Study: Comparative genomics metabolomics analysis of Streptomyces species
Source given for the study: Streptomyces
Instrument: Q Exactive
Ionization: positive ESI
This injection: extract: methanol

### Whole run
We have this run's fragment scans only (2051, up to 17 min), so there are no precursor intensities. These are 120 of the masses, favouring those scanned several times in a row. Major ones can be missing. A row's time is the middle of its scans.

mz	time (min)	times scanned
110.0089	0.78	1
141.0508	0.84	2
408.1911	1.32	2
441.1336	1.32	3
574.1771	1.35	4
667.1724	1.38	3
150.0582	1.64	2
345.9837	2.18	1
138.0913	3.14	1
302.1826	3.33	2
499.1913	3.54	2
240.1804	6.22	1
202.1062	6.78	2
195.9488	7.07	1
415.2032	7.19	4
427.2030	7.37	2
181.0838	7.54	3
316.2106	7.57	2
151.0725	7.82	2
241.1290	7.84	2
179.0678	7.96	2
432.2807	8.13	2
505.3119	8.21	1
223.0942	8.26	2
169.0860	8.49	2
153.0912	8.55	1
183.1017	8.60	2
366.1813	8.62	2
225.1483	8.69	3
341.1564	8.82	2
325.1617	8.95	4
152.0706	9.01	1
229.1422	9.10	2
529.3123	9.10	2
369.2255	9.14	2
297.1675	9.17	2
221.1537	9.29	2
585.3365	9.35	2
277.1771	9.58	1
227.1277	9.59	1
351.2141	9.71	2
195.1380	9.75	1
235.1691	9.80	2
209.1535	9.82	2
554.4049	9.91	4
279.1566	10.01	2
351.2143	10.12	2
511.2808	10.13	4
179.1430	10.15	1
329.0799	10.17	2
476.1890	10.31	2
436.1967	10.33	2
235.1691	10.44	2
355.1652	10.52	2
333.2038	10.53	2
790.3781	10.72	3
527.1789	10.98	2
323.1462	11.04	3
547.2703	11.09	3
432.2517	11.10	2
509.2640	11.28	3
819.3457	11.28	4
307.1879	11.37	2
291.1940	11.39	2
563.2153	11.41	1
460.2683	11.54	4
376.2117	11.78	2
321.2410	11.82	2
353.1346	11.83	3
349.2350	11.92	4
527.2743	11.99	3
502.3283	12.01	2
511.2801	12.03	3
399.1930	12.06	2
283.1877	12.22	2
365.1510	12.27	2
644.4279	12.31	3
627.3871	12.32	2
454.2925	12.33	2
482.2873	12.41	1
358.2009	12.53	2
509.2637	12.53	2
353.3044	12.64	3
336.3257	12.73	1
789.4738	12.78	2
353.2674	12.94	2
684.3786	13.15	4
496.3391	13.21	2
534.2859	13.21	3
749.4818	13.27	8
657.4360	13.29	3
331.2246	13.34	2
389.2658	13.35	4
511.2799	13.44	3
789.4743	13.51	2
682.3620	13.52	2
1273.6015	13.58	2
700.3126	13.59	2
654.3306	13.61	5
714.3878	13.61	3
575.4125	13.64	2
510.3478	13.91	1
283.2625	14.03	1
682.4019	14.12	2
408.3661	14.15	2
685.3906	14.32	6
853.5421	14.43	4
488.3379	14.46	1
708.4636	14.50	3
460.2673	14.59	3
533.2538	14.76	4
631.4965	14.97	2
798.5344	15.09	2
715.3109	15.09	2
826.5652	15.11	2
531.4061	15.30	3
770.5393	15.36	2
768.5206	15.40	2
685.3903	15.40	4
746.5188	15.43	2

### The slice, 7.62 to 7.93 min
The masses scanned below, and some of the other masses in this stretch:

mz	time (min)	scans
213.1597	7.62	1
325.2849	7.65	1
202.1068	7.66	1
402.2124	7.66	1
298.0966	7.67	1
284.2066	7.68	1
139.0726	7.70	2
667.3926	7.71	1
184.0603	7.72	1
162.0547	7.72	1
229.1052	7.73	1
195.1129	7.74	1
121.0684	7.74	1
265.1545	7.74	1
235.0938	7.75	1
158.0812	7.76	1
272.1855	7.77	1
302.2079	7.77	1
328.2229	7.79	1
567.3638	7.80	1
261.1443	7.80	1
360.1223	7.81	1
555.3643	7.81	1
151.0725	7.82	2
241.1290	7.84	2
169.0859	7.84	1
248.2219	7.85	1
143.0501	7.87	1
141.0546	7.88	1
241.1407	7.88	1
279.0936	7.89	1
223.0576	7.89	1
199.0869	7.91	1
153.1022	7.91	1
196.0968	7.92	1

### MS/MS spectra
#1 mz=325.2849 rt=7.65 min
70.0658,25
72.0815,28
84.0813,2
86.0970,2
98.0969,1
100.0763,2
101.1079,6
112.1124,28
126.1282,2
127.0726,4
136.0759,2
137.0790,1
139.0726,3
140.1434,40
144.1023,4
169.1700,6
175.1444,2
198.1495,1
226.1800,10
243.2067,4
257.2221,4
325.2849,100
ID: Ion C19H37N2O2+, likely [M+H]+ of C19H36N2O2; structure open. Confidence 0.84.
Peak assignments: 70.0658 C4H8N+; 72.0815 C4H10N+; 84.0813 C5H10N+; 86.0970 C5H12N+; 100.0763 C5H10NO+; 101.1079 C5H13N2+; 112.1124 C7H14N+; 136.0759 C8H10NO+; 140.1434 C9H18N+; 144.1023 C7H14NO2+; 169.1700 C10H21N2+; 175.1444 C8H19N2O2+; 226.1800 C13H24NO2+ loss of C6H13N; 243.2067 C13H27N2O2+ loss of C6H10; 257.2221 C14H29N2O2+ loss of C5H8; 325.2849 C19H37N2O2+ (precursor)

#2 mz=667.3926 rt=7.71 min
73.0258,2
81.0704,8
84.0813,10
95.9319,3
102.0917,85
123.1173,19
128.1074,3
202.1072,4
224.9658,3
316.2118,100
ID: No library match. No confident formula. Fragments with one fitting formula: 123.1173 C9H15+, 102.0917 C5H12NO+, 84.0813 C5H10N+, 81.0704 C6H9+.

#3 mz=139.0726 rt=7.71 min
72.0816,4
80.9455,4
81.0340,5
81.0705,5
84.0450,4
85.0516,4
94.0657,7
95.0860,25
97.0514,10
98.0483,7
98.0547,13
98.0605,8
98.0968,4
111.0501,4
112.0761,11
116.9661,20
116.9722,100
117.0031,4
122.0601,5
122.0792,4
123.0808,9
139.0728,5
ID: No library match. No confident formula. Fragments with one fitting formula: 98.0605 C5H8NO+, 97.0514 C3H5N4+, 94.0657 C6H8N+.

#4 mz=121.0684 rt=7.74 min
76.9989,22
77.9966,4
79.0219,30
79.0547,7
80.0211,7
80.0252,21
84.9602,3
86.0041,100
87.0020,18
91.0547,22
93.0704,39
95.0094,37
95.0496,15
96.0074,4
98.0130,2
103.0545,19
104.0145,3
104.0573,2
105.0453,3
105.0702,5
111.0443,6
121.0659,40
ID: Best ion formula, uncertain: C5H13OS+. The call may need more than this one scan. Some main peaks are unassigned, so the spectrum may be mixed.

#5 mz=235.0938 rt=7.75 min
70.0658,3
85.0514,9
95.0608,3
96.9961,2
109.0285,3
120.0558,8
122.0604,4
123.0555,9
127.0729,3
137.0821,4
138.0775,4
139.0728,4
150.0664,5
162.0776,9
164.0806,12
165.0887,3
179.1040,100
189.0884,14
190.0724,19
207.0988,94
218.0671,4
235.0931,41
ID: Formula only (level 4): ion C9H11N6O2+; adduct uncertain.
Peak assignments: 120.0558 C6H6N3+; 123.0555 C6H7N2O+; 150.0664 C7H8N3O+ loss of C2H3N3O; 162.0776 C7H8N5+ loss of C2H3NO2; 164.0806 C6H8N6+•; 179.1040 C7H11N6+ loss of C2O2; 189.0884 C8H9N6+ loss of CH2O2; 190.0724 C8H8N5O+ loss of CH3NO; 207.0988 C8H11N6O+ loss of CO; 218.0671 C9H8N5O2+ loss of NH3; 235.0931 C9H11N6O2+ (precursor)

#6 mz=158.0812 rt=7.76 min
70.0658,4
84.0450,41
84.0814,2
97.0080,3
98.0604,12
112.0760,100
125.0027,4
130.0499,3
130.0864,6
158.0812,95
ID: Ion formula C7H12NO3+; adduct and structure open. Confidence 1.00. Likely class: Carboxylic acids and derivatives.
Possible structures (probability): 2-(ethylamino)pentanedioic acid, CCNC(CCC(=O)O)C(=O)O as [M+H-H2O]+ 10%; 1-ethyl-5-oxopyrrolidine-2-carboxylic acid, CCN1C(=O)CCC1C(=O)O as [M+H]+ 6%; something else 84%
Peak assignments: 70.0658 C4H8N+ loss of C3H4O3; 84.0450 C4H6NO+ loss of C3H6O2; 98.0604 C5H8NO+ loss of C2H4O2; 112.0760 C6H10NO+ loss of CH2O2; 130.0864 C6H12NO2+ loss of CO; 158.0812 C7H12NO3+ (precursor)

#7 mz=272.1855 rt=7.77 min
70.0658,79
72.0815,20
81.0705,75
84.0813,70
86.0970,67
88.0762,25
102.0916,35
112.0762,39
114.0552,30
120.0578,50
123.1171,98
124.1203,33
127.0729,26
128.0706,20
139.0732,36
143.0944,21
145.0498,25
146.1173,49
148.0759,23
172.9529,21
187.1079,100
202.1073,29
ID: Best ion formula, uncertain: C14H26NO4+. Confidence 0.64.
Peak assignments: 70.0658 C4H8N+; 72.0815 C4H10N+; 81.0705 C6H9+; 84.0813 C5H10N+; 86.0970 C5H12N+; 88.0762 C4H10NO+; 102.0916 C5H12NO+; 112.0762 C6H10NO+; 114.0552 C5H8NO2+; 120.0578 C8H8O+•; 123.1171 C9H15+; 128.0706 C6H10NO2+; 145.0498 C6H9O4+; 146.1173 C7H16NO2+; 148.0759 C9H10NO+; 202.1073 C9H16NO4+ loss of C5H10

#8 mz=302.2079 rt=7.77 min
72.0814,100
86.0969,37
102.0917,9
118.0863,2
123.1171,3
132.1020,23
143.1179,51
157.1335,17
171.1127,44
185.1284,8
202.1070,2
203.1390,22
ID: Ion C14H28N3O4+, likely [M+H]+ of C14H27N3O4; structure open. Confidence 0.97.
Possible structures for C14H27N3O4 [M+H]+ (probability): Ala-Val-Ile, CCC(C)C(NC(=O)C(NC(=O)C(C)N)C(C)C)C(=O)O 17%; Ala-Val-Leu, CC(C)CC(NC(=O)C(NC(=O)C(C)N)C(C)C)C(=O)O 12%; something else 71%
Peak assignments: 72.0814 C4H10N+; 86.0969 C5H12N+; 102.0917 C5H12NO+; 132.1020 C6H14NO2+; 143.1179 C7H15N2O+; 157.1335 C8H17N2O+; 171.1127 C8H15N2O2+; 185.1284 C9H17N2O2+; 203.1390 C9H19N2O3+ loss of C5H9NO

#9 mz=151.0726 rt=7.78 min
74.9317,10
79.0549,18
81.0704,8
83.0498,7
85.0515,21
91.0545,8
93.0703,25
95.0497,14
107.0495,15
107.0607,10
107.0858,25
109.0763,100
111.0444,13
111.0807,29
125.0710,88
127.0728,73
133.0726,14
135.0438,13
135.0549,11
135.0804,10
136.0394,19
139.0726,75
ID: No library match. No confident formula. Fragments with one fitting formula: 111.0807 C7H11O+, 109.0763 C6H9N2+, 107.0607 C6H7N2+, 107.0495 C7H7O+, 83.0498 C5H7O+, 81.0704 C6H9+.

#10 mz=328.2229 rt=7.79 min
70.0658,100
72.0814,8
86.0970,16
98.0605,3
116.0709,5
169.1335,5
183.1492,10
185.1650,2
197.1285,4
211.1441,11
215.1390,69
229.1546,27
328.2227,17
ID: Ion C16H30N3O4+, likely [M+H]+ of C16H29N3O4; structure open. Confidence 1.00. Likely class: Carboxylic acids and derivatives.
Possible structures for C16H29N3O4 [M+H]+ (probability): Ile-Pro-Val, CCC(C)C(N)C(=O)N1CCCC1C(=O)NC(C(=O)O)C(C)C 28%; Leu-Pro-Val, CC(C)CC(N)C(=O)N1CCCC1C(=O)NC(C(=O)O)C(C)C 10%; CCC(C)C(NC(=O)C1CCCN1C(=O)C(N)C(C)C)C(=O)O 3%; something else 59%
Peak assignments: 70.0658 C4H8N+; 72.0814 C4H10N+; 86.0970 C5H12N+; 116.0709 C5H10NO2+; 169.1335 C9H17N2O+; 183.1492 C10H19N2O+; 211.1441 C11H19N2O2+; 215.1390 C10H19N2O3+; 229.1546 C11H21N2O3+ loss of C5H9NO; 328.2227 C16H30N3O4+ (precursor)

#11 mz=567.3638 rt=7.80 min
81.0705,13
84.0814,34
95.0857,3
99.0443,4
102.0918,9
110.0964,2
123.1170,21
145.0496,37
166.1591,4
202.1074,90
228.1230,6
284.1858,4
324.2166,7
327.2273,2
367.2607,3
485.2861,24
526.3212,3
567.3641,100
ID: Ion C30H51N2O8+, likely [M+H]+ of C30H50N2O8; structure open. Confidence 0.88.
Peak assignments: 81.0705 C6H9+; 84.0814 C5H10N+; 99.0443 C5H7O2+; 102.0918 C5H12NO+; 123.1170 C9H15+; 145.0496 C6H9O4+; 166.1591 C11H20N+; 202.1074 C9H16NO4+; 228.1230 C11H18NO4+; 284.1858 C15H26NO4+; 324.2166 C18H30NO4+; 485.2861 C24H41N2O8+ loss of C6H10; 567.3641 C30H51N2O8+ (precursor)

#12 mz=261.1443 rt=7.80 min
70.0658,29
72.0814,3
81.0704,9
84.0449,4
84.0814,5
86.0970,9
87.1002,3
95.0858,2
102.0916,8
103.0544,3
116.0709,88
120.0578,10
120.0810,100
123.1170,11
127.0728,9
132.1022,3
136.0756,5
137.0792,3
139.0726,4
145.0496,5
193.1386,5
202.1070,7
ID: Ion formula C11H21N2O5+; adduct and structure open. Confidence 0.98.
Peak assignments: 70.0658 C4H8N+; 81.0704 C6H9+; 84.0814 C5H10N+; 86.0970 C5H12N+; 102.0916 C5H12NO+; 116.0709 C5H10NO2+; 120.0578 C8H8O+•; 120.0810 C8H10N+; 123.1170 C9H15+; 136.0756 C8H10NO+; 145.0496 C6H9O4+; 202.1070 C9H16NO4+ loss of C2H5NO

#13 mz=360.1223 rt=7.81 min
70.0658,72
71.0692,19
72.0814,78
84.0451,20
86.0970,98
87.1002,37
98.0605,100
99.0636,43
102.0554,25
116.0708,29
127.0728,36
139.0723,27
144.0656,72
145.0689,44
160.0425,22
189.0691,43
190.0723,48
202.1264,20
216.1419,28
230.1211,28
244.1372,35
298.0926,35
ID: [M+H]+ of C14H21N3O6S; a weak lead is Isopenicillin N, CC1(C)SC2C(NC(=O)CCCC(N)C(=O)O)C(=O)N2C1C(=O)O or something close to it. Confidence 0.52.
Possible structures for C14H21N3O6S [M+H]+ (probability): Isopenicillin N, CC1(C)SC2C(NC(=O)CCCC(N)C(=O)O)C(=O)N2C1C(=O)O 42%; something else 58%
Peak assignments: 70.0658 C4H8N+; 72.0814 C4H10N+; 84.0451 C4H6NO+; 86.0970 C5H12N+; 98.0605 C5H8NO+; 102.0554 C4H8NO2+; 116.0708 C5H10NO2+; 139.0723 C3H11N2O4+; 144.0656 C6H10NO3+; 145.0689 C7H13OS+; 160.0425 C6H10NO2S+; 189.0691 C7H13N2O2S+; 190.0723 C7H12NO5+; 202.1264 C10H20NOS+; 216.1419 C11H22NOS+; 230.1211 C11H20NO2S+; 244.1372 C12H22NO2S+

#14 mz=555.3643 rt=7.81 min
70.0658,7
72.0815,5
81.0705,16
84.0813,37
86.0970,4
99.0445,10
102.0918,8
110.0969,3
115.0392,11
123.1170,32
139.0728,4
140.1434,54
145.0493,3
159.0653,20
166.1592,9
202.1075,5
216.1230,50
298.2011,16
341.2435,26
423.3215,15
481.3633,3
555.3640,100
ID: Ion C29H51N2O8+, likely [M+H]+ of C29H50N2O8; structure open. Confidence 0.85.
Peak assignments: 70.0658 C4H8N+; 72.0815 C4H10N+; 81.0705 C6H9+; 84.0813 C5H10N+; 86.0970 C5H12N+; 99.0445 C5H7O2+; 102.0918 C5H12NO+; 110.0969 C7H12N+; 115.0392 C5H7O3+; 123.1170 C9H15+; 140.1434 C9H18N+; 145.0493 C6H9O4+; 159.0653 C7H11O4+; 166.1592 C11H20N+; 202.1075 C9H16NO4+; 216.1230 C10H18NO4+; 298.2011 C16H28NO4+; 341.2435 C18H33N2O4+; 423.3215 C24H43N2O4+; 481.3633 C27H49N2O5+ loss of C2H2O3; 555.3640 C29H51N2O8+ (precursor)

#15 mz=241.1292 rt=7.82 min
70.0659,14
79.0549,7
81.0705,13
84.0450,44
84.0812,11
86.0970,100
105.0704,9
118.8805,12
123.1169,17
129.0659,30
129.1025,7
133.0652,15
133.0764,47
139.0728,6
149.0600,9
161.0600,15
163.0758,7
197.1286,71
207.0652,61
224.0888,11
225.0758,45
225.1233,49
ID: Best ion formula, uncertain: C10H17N4O3+. Confidence 0.61.
Peak assignments: 70.0659 C4H8N+; 79.0549 C6H7+; 81.0705 C6H9+; 84.0450 C4H6NO+; 84.0812 C5H10N+; 86.0970 C5H12N+; 105.0704 C8H9+; 129.0659 C5H9N2O2+; 129.1025 C6H13N2O+; 133.0764 C8H9N2+

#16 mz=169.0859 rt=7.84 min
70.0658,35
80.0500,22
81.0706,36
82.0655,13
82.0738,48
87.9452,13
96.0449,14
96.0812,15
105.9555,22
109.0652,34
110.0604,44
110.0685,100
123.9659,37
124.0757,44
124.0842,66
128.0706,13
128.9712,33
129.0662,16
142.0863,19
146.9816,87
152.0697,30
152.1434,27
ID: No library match. No confident formula. Precursor loses C2H4O2 to 109.0652. Fragments with one fitting formula: 129.0662 C5H9N2O2+, 128.0706 C6H10NO2+, 124.0757 C7H10NO+, 110.0604 C6H8NO+, 109.0652 C7H9O+, 96.0812 C6H10N+, 96.0449 C5H6NO+, 81.0706 C6H9+.

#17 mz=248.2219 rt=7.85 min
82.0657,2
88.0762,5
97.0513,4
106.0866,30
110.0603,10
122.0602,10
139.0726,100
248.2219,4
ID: Ion formula C13H30NO3+; adduct and structure open. This scan alone may not settle the call. Some main peaks are unassigned, so the spectrum may be mixed.

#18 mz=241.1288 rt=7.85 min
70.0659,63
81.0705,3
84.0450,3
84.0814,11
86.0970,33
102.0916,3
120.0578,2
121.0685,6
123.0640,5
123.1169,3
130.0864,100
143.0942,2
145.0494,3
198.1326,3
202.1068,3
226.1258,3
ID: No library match. Ranked ion formulas (unconfirmed): C10H17N4O3+, score 0.27. Fragments with one fitting formula: 130.0864 C6H12NO2+, 86.0970 C5H12N+, 84.0814 C5H10N+, 70.0659 C4H8N+.

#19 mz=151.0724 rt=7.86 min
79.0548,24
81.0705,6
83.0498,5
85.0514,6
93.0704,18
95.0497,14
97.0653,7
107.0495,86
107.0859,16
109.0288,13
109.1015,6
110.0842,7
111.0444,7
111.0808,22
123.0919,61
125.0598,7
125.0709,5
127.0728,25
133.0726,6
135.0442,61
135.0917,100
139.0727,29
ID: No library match. No confident formula. Fragments with one fitting formula: 111.0808 C7H11O+, 97.0653 C6H9O+, 81.0705 C6H9+.

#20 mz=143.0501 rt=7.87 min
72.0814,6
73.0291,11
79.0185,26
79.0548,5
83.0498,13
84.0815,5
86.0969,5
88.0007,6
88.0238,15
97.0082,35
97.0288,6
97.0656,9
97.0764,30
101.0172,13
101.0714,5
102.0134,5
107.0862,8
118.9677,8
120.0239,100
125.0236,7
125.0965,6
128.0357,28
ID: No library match. No confident formula. Precursor loses C2H6O to 97.0082. Fragments with one fitting formula: 97.0764 C5H9N2+, 79.0548 C6H7+.

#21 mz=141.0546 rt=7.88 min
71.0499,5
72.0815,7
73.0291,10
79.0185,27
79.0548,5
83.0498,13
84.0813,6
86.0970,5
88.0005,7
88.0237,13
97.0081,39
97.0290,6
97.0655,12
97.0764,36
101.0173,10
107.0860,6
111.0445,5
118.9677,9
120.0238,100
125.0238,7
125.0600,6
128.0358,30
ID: Best ion formula, uncertain: C7H9O3+. Some main peaks are unassigned, so the spectrum may be mixed.

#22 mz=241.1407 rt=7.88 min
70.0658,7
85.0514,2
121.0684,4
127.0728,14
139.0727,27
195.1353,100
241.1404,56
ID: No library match. No confident formula. Precursor loses CH2O2 to 195.1353.

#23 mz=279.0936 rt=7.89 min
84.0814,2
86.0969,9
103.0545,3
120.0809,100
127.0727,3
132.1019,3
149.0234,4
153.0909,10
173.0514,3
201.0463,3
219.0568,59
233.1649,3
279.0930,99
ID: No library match. No confident formula. Fragments with one fitting formula: 120.0809 C8H10N+.

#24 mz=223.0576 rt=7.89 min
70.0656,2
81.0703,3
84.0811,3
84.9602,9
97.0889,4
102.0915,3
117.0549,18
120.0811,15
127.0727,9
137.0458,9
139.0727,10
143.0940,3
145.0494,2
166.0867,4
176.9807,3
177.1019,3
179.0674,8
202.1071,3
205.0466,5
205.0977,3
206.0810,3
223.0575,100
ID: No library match. No confident formula. Precursor loses H2O to 205.0466, CO2 to 179.0674. Fragments with one fitting formula: 137.0458 C5H5N4O+, 117.0549 C5H9O3+, 81.0703 C6H9+, 70.0656 C4H8N+.

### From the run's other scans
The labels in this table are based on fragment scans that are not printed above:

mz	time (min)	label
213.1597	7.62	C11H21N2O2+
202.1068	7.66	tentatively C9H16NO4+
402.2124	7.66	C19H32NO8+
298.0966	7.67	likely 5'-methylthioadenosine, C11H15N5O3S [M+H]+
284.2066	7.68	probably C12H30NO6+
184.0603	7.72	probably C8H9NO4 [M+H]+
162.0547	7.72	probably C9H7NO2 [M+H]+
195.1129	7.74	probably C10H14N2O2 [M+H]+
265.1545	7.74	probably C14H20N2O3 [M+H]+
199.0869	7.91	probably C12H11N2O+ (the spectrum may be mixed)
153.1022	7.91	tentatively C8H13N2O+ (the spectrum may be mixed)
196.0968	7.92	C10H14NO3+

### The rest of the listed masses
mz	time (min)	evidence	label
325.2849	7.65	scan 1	probably C19H36N2O2 [M+H]+
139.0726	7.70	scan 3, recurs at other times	no label (perhaps background, or a peak's tail)
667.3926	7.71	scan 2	no label
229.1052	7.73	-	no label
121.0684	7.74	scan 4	tentatively C5H13OS+ (the spectrum may be mixed)
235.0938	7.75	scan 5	C9H11N6O2+
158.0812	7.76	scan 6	C7H12NO3+
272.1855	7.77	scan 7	tentatively C14H26NO4+
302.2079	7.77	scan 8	probably C14H27N3O4 [M+H]+
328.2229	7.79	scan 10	probably C16H29N3O4 [M+H]+
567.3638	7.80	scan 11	probably C30H50N2O8 [M+H]+
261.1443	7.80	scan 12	C11H21N2O5+
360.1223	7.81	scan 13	tentatively Isopenicillin N or an isomer, C14H21N3O6S [M+H]+
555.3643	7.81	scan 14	probably C29H50N2O8 [M+H]+
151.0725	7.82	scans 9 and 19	no label
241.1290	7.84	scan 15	tentatively C10H17N4O3+
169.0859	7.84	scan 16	no label
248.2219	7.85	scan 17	probably C13H30NO3+ (the spectrum may be mixed)
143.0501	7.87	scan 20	no label
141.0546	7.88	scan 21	tentatively C7H9O3+ (the spectrum may be mixed)
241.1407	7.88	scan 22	no label
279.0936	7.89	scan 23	no label
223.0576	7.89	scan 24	no label